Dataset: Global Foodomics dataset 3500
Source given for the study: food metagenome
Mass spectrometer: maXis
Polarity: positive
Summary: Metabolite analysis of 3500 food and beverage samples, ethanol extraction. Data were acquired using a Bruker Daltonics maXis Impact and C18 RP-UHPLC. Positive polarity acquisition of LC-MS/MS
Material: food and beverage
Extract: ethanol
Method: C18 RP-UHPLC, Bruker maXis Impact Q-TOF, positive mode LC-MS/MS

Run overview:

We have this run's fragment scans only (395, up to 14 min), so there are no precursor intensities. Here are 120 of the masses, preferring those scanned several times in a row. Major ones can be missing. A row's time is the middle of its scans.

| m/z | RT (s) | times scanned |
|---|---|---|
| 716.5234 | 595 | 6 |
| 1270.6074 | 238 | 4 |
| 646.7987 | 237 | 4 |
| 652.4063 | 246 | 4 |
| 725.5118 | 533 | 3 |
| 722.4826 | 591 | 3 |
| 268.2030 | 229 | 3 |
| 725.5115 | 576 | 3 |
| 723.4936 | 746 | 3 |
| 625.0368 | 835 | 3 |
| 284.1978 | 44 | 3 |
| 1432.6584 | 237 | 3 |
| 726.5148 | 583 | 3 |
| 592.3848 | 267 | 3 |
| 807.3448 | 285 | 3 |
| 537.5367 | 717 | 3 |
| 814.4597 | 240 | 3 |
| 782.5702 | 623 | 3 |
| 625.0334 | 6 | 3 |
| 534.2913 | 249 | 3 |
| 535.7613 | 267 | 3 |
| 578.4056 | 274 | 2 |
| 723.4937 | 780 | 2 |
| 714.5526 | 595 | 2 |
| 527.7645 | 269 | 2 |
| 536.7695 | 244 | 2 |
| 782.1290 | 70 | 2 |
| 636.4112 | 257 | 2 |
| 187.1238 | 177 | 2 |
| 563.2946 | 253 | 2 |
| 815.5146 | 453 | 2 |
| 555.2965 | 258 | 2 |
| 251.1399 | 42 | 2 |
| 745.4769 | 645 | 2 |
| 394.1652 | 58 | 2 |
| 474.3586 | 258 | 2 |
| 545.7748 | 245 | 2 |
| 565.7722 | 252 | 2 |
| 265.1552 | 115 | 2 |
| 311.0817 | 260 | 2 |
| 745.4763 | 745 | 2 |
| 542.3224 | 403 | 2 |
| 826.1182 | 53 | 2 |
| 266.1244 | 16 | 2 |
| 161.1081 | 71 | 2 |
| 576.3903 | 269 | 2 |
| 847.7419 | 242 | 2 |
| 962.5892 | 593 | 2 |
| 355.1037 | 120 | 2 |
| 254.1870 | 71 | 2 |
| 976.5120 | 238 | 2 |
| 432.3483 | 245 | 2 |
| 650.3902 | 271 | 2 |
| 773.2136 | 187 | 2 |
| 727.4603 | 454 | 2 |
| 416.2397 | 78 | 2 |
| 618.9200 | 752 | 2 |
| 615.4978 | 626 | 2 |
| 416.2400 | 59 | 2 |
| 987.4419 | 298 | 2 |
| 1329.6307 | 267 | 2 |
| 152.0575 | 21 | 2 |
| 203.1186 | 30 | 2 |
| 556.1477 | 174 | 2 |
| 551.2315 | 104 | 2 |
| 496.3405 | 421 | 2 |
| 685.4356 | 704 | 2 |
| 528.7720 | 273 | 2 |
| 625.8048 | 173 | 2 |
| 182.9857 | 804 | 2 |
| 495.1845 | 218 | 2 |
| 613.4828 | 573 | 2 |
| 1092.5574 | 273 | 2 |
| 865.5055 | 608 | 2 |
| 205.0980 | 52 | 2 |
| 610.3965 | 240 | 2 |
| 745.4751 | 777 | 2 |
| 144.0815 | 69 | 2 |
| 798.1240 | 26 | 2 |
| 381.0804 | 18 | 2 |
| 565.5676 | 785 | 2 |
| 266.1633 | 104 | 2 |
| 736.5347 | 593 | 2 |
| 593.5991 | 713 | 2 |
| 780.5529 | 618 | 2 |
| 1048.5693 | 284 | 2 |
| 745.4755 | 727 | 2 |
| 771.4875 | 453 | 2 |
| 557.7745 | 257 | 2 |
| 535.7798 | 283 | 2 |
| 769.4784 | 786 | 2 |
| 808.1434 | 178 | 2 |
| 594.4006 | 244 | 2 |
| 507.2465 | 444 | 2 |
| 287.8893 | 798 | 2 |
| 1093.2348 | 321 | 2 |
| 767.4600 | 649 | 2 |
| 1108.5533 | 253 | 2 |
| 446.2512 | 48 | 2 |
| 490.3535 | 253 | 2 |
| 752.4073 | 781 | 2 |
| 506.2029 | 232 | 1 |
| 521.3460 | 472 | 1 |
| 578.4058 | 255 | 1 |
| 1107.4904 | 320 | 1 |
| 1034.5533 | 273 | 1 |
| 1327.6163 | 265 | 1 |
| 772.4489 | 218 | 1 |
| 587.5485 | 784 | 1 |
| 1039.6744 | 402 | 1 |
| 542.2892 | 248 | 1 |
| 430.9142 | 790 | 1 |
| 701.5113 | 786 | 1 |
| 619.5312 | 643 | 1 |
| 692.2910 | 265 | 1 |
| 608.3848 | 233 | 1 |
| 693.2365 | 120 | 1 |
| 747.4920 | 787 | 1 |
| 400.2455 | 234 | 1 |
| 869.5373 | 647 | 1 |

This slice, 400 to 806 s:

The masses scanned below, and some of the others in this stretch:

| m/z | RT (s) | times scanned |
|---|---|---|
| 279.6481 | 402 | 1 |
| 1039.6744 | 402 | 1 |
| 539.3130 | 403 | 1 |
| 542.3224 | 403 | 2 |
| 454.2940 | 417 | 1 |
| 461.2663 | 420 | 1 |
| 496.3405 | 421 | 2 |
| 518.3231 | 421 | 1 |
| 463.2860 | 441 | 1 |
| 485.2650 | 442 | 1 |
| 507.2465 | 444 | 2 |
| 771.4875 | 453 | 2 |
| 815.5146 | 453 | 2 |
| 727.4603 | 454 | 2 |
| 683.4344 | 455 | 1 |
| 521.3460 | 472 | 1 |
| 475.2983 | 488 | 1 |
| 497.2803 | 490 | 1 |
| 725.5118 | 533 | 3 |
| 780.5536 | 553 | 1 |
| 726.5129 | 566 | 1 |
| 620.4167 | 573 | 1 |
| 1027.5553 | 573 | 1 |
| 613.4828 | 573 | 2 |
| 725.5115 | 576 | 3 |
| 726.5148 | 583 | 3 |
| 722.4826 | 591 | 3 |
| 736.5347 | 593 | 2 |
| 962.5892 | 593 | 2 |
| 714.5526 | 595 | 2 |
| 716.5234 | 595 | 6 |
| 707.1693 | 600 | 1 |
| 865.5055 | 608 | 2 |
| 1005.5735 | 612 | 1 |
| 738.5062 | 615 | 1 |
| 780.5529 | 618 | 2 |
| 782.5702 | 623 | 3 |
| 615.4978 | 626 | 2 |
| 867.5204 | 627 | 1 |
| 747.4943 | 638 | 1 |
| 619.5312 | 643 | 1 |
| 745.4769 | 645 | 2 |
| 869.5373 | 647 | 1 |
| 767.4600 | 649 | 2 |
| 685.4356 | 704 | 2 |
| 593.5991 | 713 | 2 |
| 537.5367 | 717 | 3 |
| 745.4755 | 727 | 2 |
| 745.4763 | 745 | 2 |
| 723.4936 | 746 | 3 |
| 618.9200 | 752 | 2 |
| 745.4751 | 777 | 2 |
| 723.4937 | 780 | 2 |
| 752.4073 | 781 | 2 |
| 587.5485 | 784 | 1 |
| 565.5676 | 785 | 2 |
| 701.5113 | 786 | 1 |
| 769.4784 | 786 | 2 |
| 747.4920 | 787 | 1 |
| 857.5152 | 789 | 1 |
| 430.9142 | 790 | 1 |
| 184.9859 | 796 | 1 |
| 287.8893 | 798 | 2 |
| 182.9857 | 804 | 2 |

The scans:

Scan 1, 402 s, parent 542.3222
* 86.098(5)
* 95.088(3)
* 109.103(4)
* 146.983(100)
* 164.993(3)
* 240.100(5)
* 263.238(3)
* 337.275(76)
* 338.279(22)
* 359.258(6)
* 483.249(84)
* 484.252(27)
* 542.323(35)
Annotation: Likely formula C26H50NO7P ([M+Na]+, ion C26H50NNaO7P+).
Fragment ions:
542.323 C26H50NNaO7P+ precursor
483.249 C23H41NaO7P+ (C3H9N lost)
146.983 C2H5NaO4P+
109.103 C8H13+
86.098 C5H12N+

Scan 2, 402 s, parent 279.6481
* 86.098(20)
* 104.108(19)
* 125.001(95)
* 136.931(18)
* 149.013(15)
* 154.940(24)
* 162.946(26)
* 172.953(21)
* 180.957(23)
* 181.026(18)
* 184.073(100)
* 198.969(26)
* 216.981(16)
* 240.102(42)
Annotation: Likely inorganic or metal-containing ion. This scan alone may not settle the call.

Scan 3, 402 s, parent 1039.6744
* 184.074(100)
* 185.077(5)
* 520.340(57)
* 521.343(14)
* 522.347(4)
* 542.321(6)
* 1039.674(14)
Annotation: Elutes with scan 1, and together they fit one molecule, C26H50NO7P, as [M+Na]+ there and [2M+H]+ here. So this ion is probably C52H101N2O14P2+.
Fragment ions:
1039.674 C52H101N2O14P2+ precursor
184.074 C5H15NO4P+

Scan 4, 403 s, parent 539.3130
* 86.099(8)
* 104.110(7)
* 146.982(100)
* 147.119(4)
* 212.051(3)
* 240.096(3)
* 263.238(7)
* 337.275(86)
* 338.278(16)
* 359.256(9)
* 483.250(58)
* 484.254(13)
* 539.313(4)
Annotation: Ion formula probably C24H48N2O9P+. This ion alone may not settle the call.
Fragment ions:
539.313 C24H48N2O9P+ precursor
483.250 C20H40N2O9P+ (C4H8 lost)
359.256 C18H35N2O5+
337.275 C21H37O3+
263.238 C18H31O+

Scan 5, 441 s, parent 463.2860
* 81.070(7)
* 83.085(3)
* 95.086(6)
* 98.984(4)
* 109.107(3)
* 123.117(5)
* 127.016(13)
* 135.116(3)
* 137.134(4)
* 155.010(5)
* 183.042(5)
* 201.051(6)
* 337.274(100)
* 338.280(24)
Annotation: Tentatively CCCCCC=CCC=CCCCCCCCC(=O)OCC(O)COP(=O)(O)OCC or a related isomer (C23H43O7P, [M+H]+). Likely class: Glycerophospholipids.
Structure candidates for C23H43O7P [M+H]+, most likely first:
CCCCCC=CCC=CCCCCCCCC(=O)OCC(O)COP(=O)(O)OCC 0.41
CCCCCC=CCC=CCCCCCCCC(=O)OC(CO)COP(=O)(O)OCC (in silico) 0.05
none of these 0.54
Fragment ions:
337.274 C21H37O3+
183.042 C5H12O5P+
155.010 C3H8O5P+
127.016 C2H8O4P+
123.117 C9H15+
98.984 H4O4P+
95.086 C7H11+
81.070 C6H9+

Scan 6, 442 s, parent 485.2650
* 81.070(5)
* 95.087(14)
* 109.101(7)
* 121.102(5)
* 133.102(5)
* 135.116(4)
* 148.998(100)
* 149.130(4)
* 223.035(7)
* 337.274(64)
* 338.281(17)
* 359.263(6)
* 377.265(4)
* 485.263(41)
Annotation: Appears at about the same time as scan 5, and the two masses fit one molecule, C23H43O7P, as [M+H]+ there and [M+Na]+ here. Tentatively CCCCCC=CCC=CCCCCCCCC(=O)OCC(O)COP(=O)(O)OCC or a related isomer (C23H43O7P, [M+Na]+). Likely class: Glycerophospholipids.
Structure candidates for C23H43O7P [M+Na]+, most likely first:
CCCCCC=CCC=CCCCCCCCC(=O)OCC(O)COP(=O)(O)OCC 0.35
CCCCCC=CCC=CCCCCCCCC(=O)OCC(O)COP(=O)(OC)OC (in silico) 0.07
none of these 0.58
Fragment ions:
485.263 C23H43NaO7P+ precursor
223.035 C5H13NaO6P+
148.998 C2H7NaO4P+
133.102 C10H13+
121.102 C9H13+
95.087 C7H11+
81.070 C6H9+

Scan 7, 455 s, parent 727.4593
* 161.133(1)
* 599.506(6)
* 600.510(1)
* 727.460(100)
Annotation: Ion formula probably C37H68NaO12+. This ion alone may not settle the call.

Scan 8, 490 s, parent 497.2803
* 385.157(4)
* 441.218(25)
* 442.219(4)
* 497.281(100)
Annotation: Ion formula probably C32H37N2O3+. This scan alone may not settle the call.
Fragment ions:
497.281 C32H37N2O3+ precursor
441.218 C28H29N2O3+ (C4H8 lost)
385.157 C24H21N2O3+

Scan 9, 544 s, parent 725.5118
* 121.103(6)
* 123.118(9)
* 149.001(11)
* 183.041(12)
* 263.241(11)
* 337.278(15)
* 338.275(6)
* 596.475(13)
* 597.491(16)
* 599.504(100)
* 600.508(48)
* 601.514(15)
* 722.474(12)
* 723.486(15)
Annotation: Likely formula C41H73O8P ([M+H]+, ion C41H74O8P+). Likely class: Glycerophospholipids.
Fragment ions:
599.504 C39H67O4+
337.278 C21H37O3+
149.001 C4H6O4P+
123.118 C9H15+
121.103 C9H13+

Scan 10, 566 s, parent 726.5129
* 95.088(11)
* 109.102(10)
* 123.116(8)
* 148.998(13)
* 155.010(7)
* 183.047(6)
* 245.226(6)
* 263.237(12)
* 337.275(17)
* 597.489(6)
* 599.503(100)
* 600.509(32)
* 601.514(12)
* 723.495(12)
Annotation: Ion C40H73NO8P+; neutral C40H72NO8P, RDBE 6; structure open.
Fragment ions:
337.275 C21H37O3+
263.237 C18H31O+
245.226 C18H29+
155.010 C3H8O5P+
123.116 C9H15+
109.102 C8H13+

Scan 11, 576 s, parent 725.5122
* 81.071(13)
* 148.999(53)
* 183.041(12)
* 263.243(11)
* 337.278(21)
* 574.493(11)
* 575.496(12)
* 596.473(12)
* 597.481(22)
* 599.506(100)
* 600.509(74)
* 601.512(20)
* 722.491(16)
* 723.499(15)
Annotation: Likely formula C41H73O8P ([M+H]+, ion C41H74O8P+). Likely class: Glycerophospholipids.
Fragment ions:
599.506 C39H67O4+
337.278 C21H37O3+
183.041 C5H12O5P+
148.999 C4H6O4P+
81.071 C6H9+

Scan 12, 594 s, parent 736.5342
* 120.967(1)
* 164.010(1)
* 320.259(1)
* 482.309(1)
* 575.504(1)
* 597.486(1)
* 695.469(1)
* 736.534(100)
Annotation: Ion formula probably C40H75NNaO9+. This scan alone may not settle the call.
Fragment ions:
736.534 C40H75NNaO9+ precursor
482.309 C24H45NNaO7+

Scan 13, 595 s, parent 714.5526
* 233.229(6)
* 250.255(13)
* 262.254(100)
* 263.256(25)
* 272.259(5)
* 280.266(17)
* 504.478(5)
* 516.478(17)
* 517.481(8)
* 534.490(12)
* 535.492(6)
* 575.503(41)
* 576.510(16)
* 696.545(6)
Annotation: A weak lead: HexCer 34:2;O3, C40H75NO9, [M+H]+.
Fragment ions:
696.545 C40H74NO8+ (H2O lost)
575.503 C37H67O4+
534.490 C34H64NO3+
516.478 C34H62NO2+
504.478 C33H62NO2+
280.266 C18H34NO+
272.259 C16H34NO2+
262.254 C18H32N+
250.255 C17H32N+
233.229 C17H29+

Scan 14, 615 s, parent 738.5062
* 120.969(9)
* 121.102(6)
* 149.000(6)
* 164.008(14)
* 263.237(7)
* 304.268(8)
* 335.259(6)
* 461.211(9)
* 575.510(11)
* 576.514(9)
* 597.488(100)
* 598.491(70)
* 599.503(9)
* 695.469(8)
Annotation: Ion formula C41H73NO8P+; adduct and structure open.

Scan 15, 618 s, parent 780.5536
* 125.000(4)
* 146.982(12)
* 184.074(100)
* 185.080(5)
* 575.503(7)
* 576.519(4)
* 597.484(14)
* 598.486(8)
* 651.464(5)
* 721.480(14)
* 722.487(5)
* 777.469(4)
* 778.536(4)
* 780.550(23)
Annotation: Ion formula probably C42H80NNaO8P+.
Fragment ions:
780.550 C42H80NNaO8P+ precursor
721.480 C39H71NaO8P+ (C3H9N lost)
146.982 C2H5NaO4P+

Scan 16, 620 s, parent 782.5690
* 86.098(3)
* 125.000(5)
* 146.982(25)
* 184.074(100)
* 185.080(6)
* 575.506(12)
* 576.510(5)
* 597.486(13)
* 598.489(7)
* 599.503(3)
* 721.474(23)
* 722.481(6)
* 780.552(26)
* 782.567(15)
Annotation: Ion formula probably C44H81NO8P+. Likely class: Glycerophospholipids.
Fragment ions:
782.567 C44H81NO8P+ precursor
598.489 C38H64NO4+
575.506 C37H67O4+
184.074 C5H15NO4P+
125.000 C2H6O4P+

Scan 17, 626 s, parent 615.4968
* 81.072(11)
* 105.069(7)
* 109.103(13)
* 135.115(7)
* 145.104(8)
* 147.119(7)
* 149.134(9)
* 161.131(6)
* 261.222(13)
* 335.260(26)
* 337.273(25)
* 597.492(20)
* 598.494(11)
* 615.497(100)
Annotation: Ion formula probably C39H67O5+.
Fragment ions:
615.497 C39H67O5+ precursor
597.492 C39H65O4+ (H2O lost)
337.273 C21H37O3+
335.260 C21H35O3+
261.222 C18H29O+
149.134 C11H17+
109.103 C8H13+
105.069 C8H9+

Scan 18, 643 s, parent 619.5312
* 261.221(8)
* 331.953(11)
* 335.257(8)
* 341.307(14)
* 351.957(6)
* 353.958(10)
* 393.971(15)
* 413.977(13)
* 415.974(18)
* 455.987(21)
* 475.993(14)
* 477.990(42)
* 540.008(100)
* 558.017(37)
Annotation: Ion formula probably C39H71O5+. Much of the strong signal is not assigned to this ion.

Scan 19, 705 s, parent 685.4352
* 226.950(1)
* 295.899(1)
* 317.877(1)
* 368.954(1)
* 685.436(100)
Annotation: Ion formula probably C42H63NaO4P+. This ion alone may not settle the call.

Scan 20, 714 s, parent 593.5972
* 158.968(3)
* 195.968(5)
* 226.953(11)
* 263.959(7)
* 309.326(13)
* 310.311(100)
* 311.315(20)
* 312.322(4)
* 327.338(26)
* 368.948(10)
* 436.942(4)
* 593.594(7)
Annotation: Tentatively CCCCCCCCCCCCCCCCCC(=O)NCCNC(=O)CCCCCCCCCCCCCCCCC or a related isomer (C38H76N2O2, [M+H]+). This scan alone may not settle the call.
Fragment ions:
593.594 C38H77N2O2+ precursor
327.338 C20H43N2O+
310.311 C20H40NO+
309.326 C20H41N2+

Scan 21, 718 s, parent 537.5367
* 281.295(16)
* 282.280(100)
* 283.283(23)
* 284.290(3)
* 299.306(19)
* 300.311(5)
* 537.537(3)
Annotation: Tentatively N-[2-(hexadecanoylamino)ethyl]hexadecanamide, CCCCCCCCCCCCCCCC(=O)NCCNC(=O)CCCCCCCCCCCCCCC or a related isomer (C34H68N2O2, [M+H]+). Likely class: Fatty Acyls.
Fragment ions:
537.537 C34H69N2O2+ precursor
299.306 C18H39N2O+
282.280 C18H36NO+
281.295 C18H37N2+

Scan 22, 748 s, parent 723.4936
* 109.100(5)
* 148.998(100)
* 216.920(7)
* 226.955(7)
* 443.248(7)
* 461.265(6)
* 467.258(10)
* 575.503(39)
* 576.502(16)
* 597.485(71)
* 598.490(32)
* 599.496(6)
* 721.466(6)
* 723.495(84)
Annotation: Tentatively CCCCCC=CCC=CCCCCCCCC(=O)OCC(COP(=O)(O)OCC)OC(=O)CCCCCCCCCCCCCCC or a related isomer (C39H73O8P, [M+Na]+).
Fragment ions:
723.495 C39H73NaO8P+ precursor
467.258 C23H41NaO6P+
148.998 C2H7NaO4P+

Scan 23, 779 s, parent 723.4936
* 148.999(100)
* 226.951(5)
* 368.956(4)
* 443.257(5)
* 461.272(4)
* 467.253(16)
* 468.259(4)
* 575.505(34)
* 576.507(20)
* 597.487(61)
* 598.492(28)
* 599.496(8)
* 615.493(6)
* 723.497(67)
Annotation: Tentatively CCCCCC=CCC=CCCCCCCCC(=O)OCC(COP(=O)(O)OCC)OC(=O)CCCCCCCCCCCCCCC or a related isomer (C39H73O8P, [M+Na]+). Likely class: Glycerophospholipids.
Fragment ions:
723.497 C39H73NaO8P+ precursor
615.493 C37H69NaO3P+
467.253 C23H41NaO6P+
461.272 C23H42O7P+
148.999 C2H7NaO4P+

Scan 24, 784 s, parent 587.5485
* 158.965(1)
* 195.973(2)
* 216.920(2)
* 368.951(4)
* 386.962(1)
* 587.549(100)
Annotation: Ion formula C36H72N2NaO2+; adduct and structure open. This ion alone may not settle the call.

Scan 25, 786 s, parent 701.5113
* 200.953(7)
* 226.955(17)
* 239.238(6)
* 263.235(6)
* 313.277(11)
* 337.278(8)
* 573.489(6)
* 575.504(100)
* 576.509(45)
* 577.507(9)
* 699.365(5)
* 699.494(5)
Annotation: Tentatively 1-palmitoyl-2-linoleoyl-glycero-3-phosphoethanol, CCCCCC=CCC=CCCCCCCCC(=O)OC(COC(=O)CCCCCCCCCCCCCCC)COP(=O)(O)OCC or a related isomer (C39H73O8P, [M+H]+).
Fragment ions:
575.504 C37H67O4+
573.489 C37H65O4+
337.278 C21H37O3+
313.277 C19H37O3+
239.238 C16H31O+

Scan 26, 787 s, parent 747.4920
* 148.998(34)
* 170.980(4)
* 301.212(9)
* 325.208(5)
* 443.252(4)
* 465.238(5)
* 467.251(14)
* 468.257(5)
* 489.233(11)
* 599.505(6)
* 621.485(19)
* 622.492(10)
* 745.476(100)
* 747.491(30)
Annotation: Ion formula C41H73NaO8P+; adduct and structure open.

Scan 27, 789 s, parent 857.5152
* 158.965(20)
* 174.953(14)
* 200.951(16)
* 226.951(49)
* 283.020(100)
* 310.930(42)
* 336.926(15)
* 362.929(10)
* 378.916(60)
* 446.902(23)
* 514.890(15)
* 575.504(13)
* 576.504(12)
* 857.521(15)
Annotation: Ion formula C43H79NaO13P+; adduct and structure open. This scan alone may not settle the call. Much of the strong signal is not assigned to this ion.

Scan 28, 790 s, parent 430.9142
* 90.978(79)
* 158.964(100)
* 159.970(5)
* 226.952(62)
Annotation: Likely salt cluster ion.

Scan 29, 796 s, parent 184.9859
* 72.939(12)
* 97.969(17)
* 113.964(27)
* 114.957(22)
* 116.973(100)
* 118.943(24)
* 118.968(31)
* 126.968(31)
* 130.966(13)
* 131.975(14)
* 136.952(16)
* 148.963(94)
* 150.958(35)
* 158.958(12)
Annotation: Likely inorganic or metal-containing ion.

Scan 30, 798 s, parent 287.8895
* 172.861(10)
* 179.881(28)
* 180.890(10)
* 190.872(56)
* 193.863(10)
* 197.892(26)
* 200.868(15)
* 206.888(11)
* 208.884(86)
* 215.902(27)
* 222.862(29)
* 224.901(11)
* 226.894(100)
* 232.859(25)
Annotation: Likely inorganic or metal-containing ion.

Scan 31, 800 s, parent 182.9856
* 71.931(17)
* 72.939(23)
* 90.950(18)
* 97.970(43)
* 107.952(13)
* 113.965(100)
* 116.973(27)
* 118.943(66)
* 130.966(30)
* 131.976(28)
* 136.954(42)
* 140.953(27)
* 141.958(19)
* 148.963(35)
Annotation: Likely inorganic or metal-containing ion.

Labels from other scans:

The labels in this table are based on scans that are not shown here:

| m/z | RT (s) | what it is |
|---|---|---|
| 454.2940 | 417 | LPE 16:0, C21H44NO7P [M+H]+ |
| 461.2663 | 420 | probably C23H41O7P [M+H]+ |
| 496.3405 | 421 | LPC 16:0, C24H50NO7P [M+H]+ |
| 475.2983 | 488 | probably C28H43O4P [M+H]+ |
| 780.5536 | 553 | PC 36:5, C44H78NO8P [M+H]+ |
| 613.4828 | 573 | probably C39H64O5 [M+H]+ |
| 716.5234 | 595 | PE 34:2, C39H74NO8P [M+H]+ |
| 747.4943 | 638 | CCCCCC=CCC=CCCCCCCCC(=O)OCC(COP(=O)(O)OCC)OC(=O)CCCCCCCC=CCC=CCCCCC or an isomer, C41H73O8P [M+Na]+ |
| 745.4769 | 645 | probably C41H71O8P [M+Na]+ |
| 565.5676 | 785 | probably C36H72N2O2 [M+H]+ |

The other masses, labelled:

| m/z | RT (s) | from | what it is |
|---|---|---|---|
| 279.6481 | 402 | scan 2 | probably an inorganic or metal-containing ion |
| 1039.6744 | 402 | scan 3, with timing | probably [2M+H]+ of the molecule that gives 542.3224 (C26H50NO7P) |
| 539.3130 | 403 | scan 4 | tentatively C24H48N2O9P+ |
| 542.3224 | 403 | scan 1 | probably C26H50NO7P [M+Na]+ |
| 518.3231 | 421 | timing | probably [M+Na]+ of the molecule that gives 496.3405 (LPC 16:0) |
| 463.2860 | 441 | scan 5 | tentatively CCCCCC=CCC=CCCCCCCCC(=O)OCC(O)COP(=O)(O)OCC or an isomer, C23H43O7P [M+H]+ |
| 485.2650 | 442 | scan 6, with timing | probably [M+Na]+ of the molecule that gives 463.2860 (tentatively CCCCCC=CCC=CCCCCCCCC(=O)OCC(O)COP(=O)(O)OCC or an isomer) |
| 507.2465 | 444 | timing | probably [M+2Na-H]+ of the molecule that gives 463.2860 (tentatively CCCCCC=CCC=CCCCCCCCC(=O)OCC(O)COP(=O)(O)OCC or an isomer) |
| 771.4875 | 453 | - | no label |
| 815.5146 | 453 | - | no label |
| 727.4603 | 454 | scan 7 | tentatively C37H68NaO12+ |
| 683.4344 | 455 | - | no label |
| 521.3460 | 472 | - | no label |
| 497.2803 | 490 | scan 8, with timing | tentatively C32H37N2O3+, though it may just be [M+Na]+ of the molecule that gives 475.2983 (C28H43O4P) |
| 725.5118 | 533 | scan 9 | probably C41H73O8P [M+H]+ |
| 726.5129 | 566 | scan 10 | C40H73NO8P+ |
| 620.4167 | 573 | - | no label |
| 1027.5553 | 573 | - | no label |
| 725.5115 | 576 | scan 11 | probably C41H73O8P [M+H]+ |
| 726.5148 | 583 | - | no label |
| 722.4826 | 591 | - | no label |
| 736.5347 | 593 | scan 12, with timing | probably [M+Na]+ of the molecule that gives 714.5526 (tentatively HexCer 34:2;O3) |
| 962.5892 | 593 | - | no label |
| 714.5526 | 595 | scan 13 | tentatively HexCer 34:2;O3, C40H75NO9 [M+H]+ |
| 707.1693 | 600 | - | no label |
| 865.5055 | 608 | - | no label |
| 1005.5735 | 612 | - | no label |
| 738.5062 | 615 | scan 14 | probably C41H73NO8P+ |
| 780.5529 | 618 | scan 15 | tentatively C42H80NNaO8P+ |
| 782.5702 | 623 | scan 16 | tentatively C44H81NO8P+ |
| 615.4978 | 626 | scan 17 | tentatively C39H67O5+ |
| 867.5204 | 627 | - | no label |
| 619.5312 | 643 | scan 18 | tentatively C39H71O5+ (the spectrum may be mixed) |
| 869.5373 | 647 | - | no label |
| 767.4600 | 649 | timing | probably [M+2Na-H]+ of the molecule that gives 745.4769 (C41H71O8P) |
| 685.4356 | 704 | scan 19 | tentatively C42H63NaO4P+ |
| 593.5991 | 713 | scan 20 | tentatively CCCCCCCCCCCCCCCCCC(=O)NCCNC(=O)CCCCCCCCCCCCCCCCC or an isomer, C38H76N2O2 [M+H]+, usually a lab contaminant |
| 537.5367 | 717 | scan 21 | tentatively N-[2-(hexadecanoylamino)ethyl]hexadecanamide or an isomer, C34H68N2O2 [M+H]+, usually a lab contaminant |
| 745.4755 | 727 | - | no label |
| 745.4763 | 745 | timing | probably [M+2Na-H]+ of the molecule that gives 723.4936 (C39H73O8P) |
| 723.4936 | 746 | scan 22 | tentatively CCCCCC=CCC=CCCCCCCCC(=O)OCC(COP(=O)(O)OCC)OC(=O)CCCCCCCCCCCCCCC or an isomer, C39H73O8P [M+Na]+ |
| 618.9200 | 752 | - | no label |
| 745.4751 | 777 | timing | probably [M+2Na-H]+ of the molecule that gives 723.4937 (C39H73O8P) |
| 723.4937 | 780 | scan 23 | tentatively CCCCCC=CCC=CCCCCCCCC(=O)OCC(COP(=O)(O)OCC)OC(=O)CCCCCCCCCCCCCCC or an isomer, C39H73O8P [M+Na]+ |
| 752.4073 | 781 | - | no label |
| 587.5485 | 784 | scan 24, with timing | probably [M+Na]+ of the molecule that gives 565.5676 (C36H72N2O2) |
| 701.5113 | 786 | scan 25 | tentatively 1-palmitoyl-2-linoleoyl-glycero-3-phosphoethanol or an isomer, C39H73O8P [M+H]+ |
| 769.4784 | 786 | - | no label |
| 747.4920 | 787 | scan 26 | probably C41H73NaO8P+ |
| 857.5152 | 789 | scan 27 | probably C43H79NaO13P+ (the spectrum may be mixed) |
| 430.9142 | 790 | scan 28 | probably a salt cluster ion |
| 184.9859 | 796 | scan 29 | probably an inorganic or metal-containing ion |
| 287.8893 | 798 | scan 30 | probably an inorganic or metal-containing ion |
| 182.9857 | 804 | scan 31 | probably an inorganic or metal-containing ion |

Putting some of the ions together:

- At 403 s, 2 masses probably come from one molecule, C26H50NO7P: 542.3224 [M+Na]+ and 1039.6744 [2M+H]+.
- At 421 s, 2 masses probably come from one molecule, LPC 16:0 (C24H50NO7P): 496.3405 [M+H]+ and 518.3231 [M+Na]+.
- At 441 s, 3 masses probably come from one molecule, tentatively CCCCCC=CCC=CCCCCCCCC(=O)OCC(O)COP(=O)(O)OCC or an isomer (C23H43O7P): 463.2860 [M+H]+, 485.2650 [M+Na]+ and 507.2465 [M+2Na-H]+.
- At 595 s, 2 masses probably come from one molecule, tentatively HexCer 34:2;O3 (C40H75NO9): 714.5526 [M+H]+ and 736.5347 [M+Na]+.
- At 645 s, 2 masses probably come from one molecule, C41H71O8P: 745.4769 [M+Na]+ and 767.4600 [M+2Na-H]+.
- At 746 s, 2 masses probably come from one molecule, tentatively CCCCCC=CCC=CCCCCCCCC(=O)OCC(COP(=O)(O)OCC)OC(=O)CCCCCCCCCCCCCCC or an isomer (C39H73O8P): 723.4936 [M+Na]+ and 745.4763 [M+2Na-H]+.
- At 780 s, 2 masses probably come from one molecule, tentatively CCCCCC=CCC=CCCCCCCCC(=O)OCC(COP(=O)(O)OCC)OC(=O)CCCCCCCCCCCCCCC or an isomer (C39H73O8P): 723.4937 [M+Na]+ and 745.4751 [M+2Na-H]+.
- At 785 s, 2 masses probably come from one molecule, C36H72N2O2: 565.5676 [M+H]+ and 587.5485 [M+Na]+.